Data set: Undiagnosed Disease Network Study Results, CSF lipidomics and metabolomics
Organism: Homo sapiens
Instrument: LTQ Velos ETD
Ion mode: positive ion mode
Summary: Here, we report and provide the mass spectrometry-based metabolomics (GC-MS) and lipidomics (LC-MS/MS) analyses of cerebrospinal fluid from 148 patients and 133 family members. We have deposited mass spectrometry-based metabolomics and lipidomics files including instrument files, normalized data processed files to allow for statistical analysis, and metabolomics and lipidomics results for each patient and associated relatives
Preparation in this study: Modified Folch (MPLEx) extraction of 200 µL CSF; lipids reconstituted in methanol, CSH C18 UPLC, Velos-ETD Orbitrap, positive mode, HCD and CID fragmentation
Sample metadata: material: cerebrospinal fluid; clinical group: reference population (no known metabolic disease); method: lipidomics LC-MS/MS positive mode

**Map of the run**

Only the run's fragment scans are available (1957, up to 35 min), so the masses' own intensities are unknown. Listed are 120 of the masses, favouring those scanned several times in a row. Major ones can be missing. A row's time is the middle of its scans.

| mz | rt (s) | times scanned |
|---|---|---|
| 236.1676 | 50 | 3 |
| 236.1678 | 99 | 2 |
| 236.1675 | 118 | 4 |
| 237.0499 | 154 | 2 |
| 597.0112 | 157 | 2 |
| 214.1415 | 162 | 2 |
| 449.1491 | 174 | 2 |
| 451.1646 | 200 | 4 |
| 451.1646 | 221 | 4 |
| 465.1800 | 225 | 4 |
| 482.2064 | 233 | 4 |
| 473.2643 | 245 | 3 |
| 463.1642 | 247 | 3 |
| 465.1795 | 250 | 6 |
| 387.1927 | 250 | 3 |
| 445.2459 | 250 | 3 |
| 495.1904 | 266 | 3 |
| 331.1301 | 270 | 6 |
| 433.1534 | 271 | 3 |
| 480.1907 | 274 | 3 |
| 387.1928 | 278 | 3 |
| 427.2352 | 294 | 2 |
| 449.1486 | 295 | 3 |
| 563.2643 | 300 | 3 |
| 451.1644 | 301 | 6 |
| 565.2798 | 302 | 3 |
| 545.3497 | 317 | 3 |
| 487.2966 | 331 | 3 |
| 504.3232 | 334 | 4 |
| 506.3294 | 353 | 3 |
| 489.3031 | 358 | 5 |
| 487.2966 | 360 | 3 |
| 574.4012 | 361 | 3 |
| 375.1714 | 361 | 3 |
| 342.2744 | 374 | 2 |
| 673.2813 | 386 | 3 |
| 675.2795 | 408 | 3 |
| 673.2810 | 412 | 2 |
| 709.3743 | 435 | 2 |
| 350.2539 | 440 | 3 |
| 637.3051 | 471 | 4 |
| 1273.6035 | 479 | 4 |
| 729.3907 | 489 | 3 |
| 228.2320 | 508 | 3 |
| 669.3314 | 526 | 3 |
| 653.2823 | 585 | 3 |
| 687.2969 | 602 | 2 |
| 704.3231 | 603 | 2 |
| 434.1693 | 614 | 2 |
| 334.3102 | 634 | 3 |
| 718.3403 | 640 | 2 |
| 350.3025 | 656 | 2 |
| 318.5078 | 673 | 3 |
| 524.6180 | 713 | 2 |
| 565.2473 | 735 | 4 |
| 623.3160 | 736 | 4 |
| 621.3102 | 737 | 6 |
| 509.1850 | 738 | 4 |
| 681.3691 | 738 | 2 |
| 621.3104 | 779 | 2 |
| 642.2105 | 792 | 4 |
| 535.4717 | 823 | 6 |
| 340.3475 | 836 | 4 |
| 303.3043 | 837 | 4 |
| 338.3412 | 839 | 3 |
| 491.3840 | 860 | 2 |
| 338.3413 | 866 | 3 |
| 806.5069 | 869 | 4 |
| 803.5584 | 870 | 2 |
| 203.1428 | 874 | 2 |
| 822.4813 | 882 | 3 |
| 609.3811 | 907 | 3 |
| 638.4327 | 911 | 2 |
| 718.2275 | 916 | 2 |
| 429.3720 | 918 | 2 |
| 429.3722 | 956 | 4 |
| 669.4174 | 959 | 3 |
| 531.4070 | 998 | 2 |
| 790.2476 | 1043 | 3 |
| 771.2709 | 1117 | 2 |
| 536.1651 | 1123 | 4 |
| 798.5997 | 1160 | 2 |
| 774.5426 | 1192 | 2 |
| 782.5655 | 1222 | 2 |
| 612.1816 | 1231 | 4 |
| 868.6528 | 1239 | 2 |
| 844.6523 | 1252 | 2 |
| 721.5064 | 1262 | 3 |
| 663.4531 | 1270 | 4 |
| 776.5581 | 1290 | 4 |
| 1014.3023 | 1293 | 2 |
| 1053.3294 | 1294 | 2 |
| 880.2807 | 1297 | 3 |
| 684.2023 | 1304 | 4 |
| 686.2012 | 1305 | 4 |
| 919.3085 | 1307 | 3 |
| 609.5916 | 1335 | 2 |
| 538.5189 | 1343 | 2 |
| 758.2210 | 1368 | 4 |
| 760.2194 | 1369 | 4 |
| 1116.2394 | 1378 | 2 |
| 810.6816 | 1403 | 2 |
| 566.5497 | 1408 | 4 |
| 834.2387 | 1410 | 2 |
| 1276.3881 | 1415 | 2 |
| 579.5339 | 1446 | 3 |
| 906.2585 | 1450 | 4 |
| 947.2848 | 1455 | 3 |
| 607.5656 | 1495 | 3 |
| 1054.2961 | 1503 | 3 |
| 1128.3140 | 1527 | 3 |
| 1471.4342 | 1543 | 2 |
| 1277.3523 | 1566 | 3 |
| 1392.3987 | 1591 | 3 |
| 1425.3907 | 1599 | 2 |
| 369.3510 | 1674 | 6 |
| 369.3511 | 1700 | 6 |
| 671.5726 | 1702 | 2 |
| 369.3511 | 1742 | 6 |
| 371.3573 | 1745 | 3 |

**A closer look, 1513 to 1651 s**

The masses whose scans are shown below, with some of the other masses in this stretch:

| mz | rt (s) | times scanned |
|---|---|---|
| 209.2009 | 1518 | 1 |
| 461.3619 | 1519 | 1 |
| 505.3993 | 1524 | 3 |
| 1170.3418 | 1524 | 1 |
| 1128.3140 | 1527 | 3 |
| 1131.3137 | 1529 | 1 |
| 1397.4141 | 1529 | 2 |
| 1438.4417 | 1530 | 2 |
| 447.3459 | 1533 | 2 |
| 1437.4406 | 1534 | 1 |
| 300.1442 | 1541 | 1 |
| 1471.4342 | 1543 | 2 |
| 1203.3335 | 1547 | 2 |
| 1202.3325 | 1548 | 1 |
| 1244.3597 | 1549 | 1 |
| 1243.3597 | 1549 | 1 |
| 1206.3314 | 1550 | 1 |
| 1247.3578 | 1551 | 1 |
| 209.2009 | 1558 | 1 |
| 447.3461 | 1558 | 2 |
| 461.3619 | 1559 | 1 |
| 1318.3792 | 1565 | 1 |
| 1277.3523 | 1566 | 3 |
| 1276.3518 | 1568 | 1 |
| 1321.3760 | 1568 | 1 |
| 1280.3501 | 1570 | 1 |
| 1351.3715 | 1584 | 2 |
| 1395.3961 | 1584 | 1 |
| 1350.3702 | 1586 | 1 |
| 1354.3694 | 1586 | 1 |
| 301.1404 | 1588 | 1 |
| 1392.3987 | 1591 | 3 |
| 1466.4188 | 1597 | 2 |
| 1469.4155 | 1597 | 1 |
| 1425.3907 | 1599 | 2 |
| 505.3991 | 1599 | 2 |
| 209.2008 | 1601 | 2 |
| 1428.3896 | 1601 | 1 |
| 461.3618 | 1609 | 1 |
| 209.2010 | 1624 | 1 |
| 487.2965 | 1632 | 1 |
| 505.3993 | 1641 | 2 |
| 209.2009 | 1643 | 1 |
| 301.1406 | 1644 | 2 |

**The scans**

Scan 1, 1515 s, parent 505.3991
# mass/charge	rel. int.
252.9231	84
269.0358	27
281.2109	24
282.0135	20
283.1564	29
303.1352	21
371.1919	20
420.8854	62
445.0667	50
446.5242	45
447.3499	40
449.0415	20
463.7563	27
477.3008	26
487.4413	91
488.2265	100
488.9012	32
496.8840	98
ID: Reads as siloxane background ion. A better scan would help confirm this. Estimated probability 0.93.

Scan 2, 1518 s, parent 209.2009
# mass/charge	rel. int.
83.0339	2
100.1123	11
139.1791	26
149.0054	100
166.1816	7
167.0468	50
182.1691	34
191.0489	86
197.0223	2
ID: Ion formula C13H25N2+; adduct and structure open. A better scan would help confirm this. Some main peaks are unassigned, so the spectrum may be mixed.

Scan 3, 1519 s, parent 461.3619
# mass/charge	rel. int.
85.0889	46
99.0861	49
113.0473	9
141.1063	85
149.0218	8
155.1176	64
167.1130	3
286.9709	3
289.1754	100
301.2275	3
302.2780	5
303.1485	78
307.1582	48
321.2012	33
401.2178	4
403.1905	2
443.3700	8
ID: Ion formula C29H49O4+; adduct and structure open. A better scan would help confirm this. Some main peaks are unassigned, so the spectrum may be mixed.

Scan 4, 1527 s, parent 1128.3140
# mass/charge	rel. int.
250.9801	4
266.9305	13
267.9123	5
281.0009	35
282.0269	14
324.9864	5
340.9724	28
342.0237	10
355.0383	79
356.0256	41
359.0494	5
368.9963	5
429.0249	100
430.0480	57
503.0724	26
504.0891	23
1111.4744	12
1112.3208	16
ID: Reads as siloxane background ion. A better scan would help confirm this. Estimated probability 0.93.

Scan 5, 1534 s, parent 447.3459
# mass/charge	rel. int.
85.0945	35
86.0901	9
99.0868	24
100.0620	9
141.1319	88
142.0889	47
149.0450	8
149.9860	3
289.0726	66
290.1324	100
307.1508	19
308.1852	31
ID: Best ion formula, uncertain: C28H47O4+. A better scan would help confirm this. Some main peaks are unassigned, so the spectrum may be mixed.

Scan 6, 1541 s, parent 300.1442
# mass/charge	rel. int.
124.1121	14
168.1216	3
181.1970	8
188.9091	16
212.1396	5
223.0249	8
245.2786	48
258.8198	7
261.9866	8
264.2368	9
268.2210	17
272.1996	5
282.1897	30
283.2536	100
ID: Precursor loses C6H8O6 to 124.1121. Low-mass fragments fit 124.1121 C8H14N+.

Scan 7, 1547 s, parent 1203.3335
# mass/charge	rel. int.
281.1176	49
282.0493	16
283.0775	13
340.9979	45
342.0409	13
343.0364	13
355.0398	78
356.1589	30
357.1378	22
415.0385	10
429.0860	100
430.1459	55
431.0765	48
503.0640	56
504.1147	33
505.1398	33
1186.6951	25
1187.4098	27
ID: Reads as siloxane background ion. A better scan would help confirm this. Estimated probability 0.93.

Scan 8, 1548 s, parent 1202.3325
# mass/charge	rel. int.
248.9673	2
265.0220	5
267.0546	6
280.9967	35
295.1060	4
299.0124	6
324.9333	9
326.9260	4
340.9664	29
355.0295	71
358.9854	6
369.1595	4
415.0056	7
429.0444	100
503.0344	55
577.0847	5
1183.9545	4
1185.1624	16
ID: Reads as siloxane background ion. A better scan would help confirm this. Estimated probability 0.93.

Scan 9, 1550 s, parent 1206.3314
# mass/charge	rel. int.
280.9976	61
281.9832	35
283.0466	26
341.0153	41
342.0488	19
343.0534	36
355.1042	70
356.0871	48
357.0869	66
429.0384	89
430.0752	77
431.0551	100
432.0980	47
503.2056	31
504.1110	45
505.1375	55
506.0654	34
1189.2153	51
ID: Reads as siloxane background ion. A better scan would help confirm this. Estimated probability 0.93.

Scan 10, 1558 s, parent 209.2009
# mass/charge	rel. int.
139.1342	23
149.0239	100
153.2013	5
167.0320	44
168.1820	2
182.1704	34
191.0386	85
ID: Ion formula C13H25N2+; adduct and structure open. A better scan would help confirm this. Some main peaks are unassigned, so the spectrum may be mixed.

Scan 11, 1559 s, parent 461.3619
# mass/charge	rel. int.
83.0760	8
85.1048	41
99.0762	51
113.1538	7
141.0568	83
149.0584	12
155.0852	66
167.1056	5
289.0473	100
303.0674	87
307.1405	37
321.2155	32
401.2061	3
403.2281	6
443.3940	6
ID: Best ion formula, uncertain: C29H49O4+. A better scan would help confirm this. Some main peaks are unassigned, so the spectrum may be mixed.

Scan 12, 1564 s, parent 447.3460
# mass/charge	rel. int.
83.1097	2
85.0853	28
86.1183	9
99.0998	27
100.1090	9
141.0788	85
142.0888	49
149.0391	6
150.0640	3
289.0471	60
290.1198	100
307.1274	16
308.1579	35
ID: Best ion formula, uncertain: C28H47O4+. A better scan would help confirm this. Some main peaks are unassigned, so the spectrum may be mixed.

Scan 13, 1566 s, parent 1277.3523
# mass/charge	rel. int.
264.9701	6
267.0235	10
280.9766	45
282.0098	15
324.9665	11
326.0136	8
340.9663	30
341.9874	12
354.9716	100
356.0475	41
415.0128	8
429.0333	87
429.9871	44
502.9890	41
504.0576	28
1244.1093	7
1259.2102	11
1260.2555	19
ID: Reads as siloxane background ion. A better scan would help confirm this. Estimated probability 0.93.

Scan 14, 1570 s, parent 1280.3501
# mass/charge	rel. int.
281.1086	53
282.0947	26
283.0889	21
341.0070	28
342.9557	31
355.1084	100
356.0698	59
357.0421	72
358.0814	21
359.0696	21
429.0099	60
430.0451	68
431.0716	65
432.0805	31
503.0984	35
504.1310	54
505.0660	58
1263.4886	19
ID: Reads as siloxane background ion. A better scan would help confirm this. Estimated probability 0.93.

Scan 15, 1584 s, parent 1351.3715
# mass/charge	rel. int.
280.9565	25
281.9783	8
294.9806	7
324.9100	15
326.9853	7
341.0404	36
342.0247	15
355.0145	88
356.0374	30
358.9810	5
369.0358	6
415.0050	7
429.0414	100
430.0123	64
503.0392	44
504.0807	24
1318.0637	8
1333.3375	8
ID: Reads as siloxane background ion. A better scan would help confirm this. Estimated probability 0.93.

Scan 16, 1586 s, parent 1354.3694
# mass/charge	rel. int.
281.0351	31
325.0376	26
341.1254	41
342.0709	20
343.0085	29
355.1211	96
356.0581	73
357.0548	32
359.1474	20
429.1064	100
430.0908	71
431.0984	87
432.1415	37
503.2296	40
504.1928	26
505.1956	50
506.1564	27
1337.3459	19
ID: Reads as siloxane background ion. A better scan would help confirm this. Estimated probability 0.93.

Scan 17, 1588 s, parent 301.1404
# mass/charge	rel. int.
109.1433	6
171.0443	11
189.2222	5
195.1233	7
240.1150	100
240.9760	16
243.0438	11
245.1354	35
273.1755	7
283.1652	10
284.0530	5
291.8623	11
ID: Ion formula C16H22NaO4+; adduct and structure open. Another ion of the same compound would help confirm this.

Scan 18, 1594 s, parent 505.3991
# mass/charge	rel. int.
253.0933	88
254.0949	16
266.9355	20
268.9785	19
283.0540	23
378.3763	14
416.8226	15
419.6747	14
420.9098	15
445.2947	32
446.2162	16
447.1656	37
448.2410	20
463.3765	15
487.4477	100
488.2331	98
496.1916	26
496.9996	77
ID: Best ion formula, uncertain: C30H53N2O4+. A better scan would help confirm this. Some main peaks are unassigned, so the spectrum may be mixed.

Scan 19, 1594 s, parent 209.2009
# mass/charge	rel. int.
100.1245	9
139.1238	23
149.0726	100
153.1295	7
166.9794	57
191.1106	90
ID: Ion formula C13H25N2+; adduct and structure open. A better scan would help confirm this. Some main peaks are unassigned, so the spectrum may be mixed.

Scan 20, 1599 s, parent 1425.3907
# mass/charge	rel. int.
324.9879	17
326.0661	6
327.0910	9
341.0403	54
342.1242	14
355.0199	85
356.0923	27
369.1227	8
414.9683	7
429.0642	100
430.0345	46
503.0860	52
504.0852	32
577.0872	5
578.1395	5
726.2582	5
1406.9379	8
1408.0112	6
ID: Reads as siloxane background ion. A better scan would help confirm this. Estimated probability 0.93.

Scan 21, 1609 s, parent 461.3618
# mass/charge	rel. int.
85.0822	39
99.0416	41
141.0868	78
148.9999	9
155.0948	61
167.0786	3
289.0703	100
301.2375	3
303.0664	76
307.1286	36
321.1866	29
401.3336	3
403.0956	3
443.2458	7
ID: Best ion formula, uncertain: C29H49O4+. A better scan would help confirm this. Some main peaks are unassigned, so the spectrum may be mixed.

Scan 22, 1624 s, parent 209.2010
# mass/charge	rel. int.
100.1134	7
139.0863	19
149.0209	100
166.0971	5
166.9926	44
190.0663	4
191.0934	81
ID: Ion formula C13H25N2+; adduct and structure open. A better scan would help confirm this. Some main peaks are unassigned, so the spectrum may be mixed.

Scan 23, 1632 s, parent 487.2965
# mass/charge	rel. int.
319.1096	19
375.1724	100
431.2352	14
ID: [M+H]+ of C29H43O4P; best candidate, uncertain: CC(C)(C)c1cc2c(c(C(C)(C)C)c1)OP(=O)(O)Oc1c(cc(C(C)(C)C)cc1C(C)(C)C)C2. Estimated probability 0.54.
Structure candidates for C29H43O4P [M+H]+, most likely first:
  CC(C)(C)c1cc2c(c(C(C)(C)C)c1)OP(=O)(O)Oc1c(cc(C(C)(C)C)cc1C(C)(C)C)C2 (0.54)
  CC(C)(C)c1ccc2c(C(C)(C)C)c1Cc1c(C(C)(C)C)ccc(c1C(C)(C)C)OP(=O)(O)O2 (0.04)
  COP1(=O)Oc2c(cc(C(C)(C)C)cc2C(C)(C)C)-c2cc(C(C)(C)C)cc(C(C)(C)C)c2O1 (0.04)
  CC(C)(C)c1cc2c(c(C(C)(C)C)c1)Cc1c(cc(C(C)(C)C)cc1C(C)(C)C)OP(=O)(O)O2 (0.04)
  something else (0.34)
Assigned peaks:
  431.2352 C25H36O4P+ (loss of C4H8)
  375.1724 C21H28O4P+ (loss of C8H16)
  319.1096 C17H20O4P+ (loss of C12H24)

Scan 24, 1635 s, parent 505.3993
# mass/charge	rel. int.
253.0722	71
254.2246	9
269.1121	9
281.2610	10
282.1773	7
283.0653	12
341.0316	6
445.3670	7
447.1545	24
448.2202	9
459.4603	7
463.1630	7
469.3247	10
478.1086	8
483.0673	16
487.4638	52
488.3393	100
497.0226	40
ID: Best ion formula, uncertain: C30H53N2O4+. A better scan would help confirm this.

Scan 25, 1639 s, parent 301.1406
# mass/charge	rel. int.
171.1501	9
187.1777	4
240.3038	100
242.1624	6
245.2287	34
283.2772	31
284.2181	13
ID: Best ion formula, uncertain: C16H22NaO4+. A better scan would help confirm this.

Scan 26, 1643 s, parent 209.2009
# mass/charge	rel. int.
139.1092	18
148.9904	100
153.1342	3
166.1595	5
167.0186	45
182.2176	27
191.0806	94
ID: Ion formula C13H25N2+; adduct and structure open. A better scan would help confirm this. Some main peaks are unassigned, so the spectrum may be mixed.

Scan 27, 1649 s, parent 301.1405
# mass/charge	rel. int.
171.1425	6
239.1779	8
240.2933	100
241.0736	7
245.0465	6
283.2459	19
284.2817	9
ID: Best ion formula, uncertain: C16H22NaO4+.

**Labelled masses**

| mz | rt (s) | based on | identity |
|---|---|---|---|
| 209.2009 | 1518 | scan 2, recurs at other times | probably C13H25N2+ (the spectrum may be mixed) (perhaps background, or a peak's tail) |
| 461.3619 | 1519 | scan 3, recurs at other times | probably C29H49O4+ (the spectrum may be mixed) (perhaps background, or a peak's tail) |
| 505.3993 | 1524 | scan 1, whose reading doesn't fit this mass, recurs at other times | not assigned (perhaps background, or a peak's tail) |
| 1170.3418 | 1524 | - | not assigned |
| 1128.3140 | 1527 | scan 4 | probably a siloxane background ion |
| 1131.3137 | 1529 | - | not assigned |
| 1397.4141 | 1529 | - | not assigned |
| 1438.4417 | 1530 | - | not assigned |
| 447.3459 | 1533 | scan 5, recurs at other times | tentatively C28H47O4+ (the spectrum may be mixed) (perhaps background, or a peak's tail) |
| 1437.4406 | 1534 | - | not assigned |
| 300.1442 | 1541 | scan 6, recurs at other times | not assigned (perhaps background, or a peak's tail) |
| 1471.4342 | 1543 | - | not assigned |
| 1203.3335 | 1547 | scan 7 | probably a siloxane background ion |
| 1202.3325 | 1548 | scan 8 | probably a siloxane background ion |
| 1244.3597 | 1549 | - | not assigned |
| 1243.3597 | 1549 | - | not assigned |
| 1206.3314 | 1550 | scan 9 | probably a siloxane background ion |
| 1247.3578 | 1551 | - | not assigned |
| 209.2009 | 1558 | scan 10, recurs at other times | probably C13H25N2+ (the spectrum may be mixed) (perhaps background, or a peak's tail) |
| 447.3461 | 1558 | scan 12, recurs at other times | tentatively C28H47O4+ (the spectrum may be mixed) (perhaps background, or a peak's tail) |
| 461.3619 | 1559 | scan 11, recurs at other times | tentatively C29H49O4+ (the spectrum may be mixed) (perhaps background, or a peak's tail) |
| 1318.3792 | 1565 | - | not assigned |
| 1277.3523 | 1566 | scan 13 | probably a siloxane background ion |
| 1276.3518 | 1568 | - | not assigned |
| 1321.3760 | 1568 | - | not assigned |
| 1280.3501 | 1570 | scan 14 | probably a siloxane background ion |
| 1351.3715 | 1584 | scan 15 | probably a siloxane background ion |
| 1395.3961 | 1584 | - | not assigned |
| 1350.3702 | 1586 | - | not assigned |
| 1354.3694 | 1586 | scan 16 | probably a siloxane background ion |
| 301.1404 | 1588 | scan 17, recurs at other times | probably C16H22NaO4+ (perhaps background, or a peak's tail) |
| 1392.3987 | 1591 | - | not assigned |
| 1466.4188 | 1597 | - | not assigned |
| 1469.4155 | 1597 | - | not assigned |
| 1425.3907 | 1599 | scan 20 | probably a siloxane background ion |
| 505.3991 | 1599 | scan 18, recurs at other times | tentatively C30H53N2O4+ (the spectrum may be mixed) (perhaps background, or a peak's tail) |
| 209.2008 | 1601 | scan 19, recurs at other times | probably C13H25N2+ (the spectrum may be mixed) (perhaps background, or a peak's tail) |
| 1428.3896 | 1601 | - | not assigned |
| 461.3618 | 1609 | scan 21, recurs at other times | tentatively C29H49O4+ (the spectrum may be mixed) (perhaps background, or a peak's tail) |
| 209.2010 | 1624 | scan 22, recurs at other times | probably C13H25N2+ (the spectrum may be mixed) (perhaps background, or a peak's tail) |
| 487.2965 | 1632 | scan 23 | tentatively CC(C)(C)c1cc2c(c(C(C)(C)C)c1)OP(=O)(O)Oc1c(cc(C(C)(C)C)cc1C(C)(C)C)C2, C29H43O4P [M+H]+, usually a lab contaminant |
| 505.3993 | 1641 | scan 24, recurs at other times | tentatively C30H53N2O4+ (perhaps background, or a peak's tail) |
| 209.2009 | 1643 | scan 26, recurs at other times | probably C13H25N2+ (the spectrum may be mixed) (perhaps background, or a peak's tail) |
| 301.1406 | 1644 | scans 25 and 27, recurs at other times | tentatively C16H22NaO4+ (perhaps background, or a peak's tail) |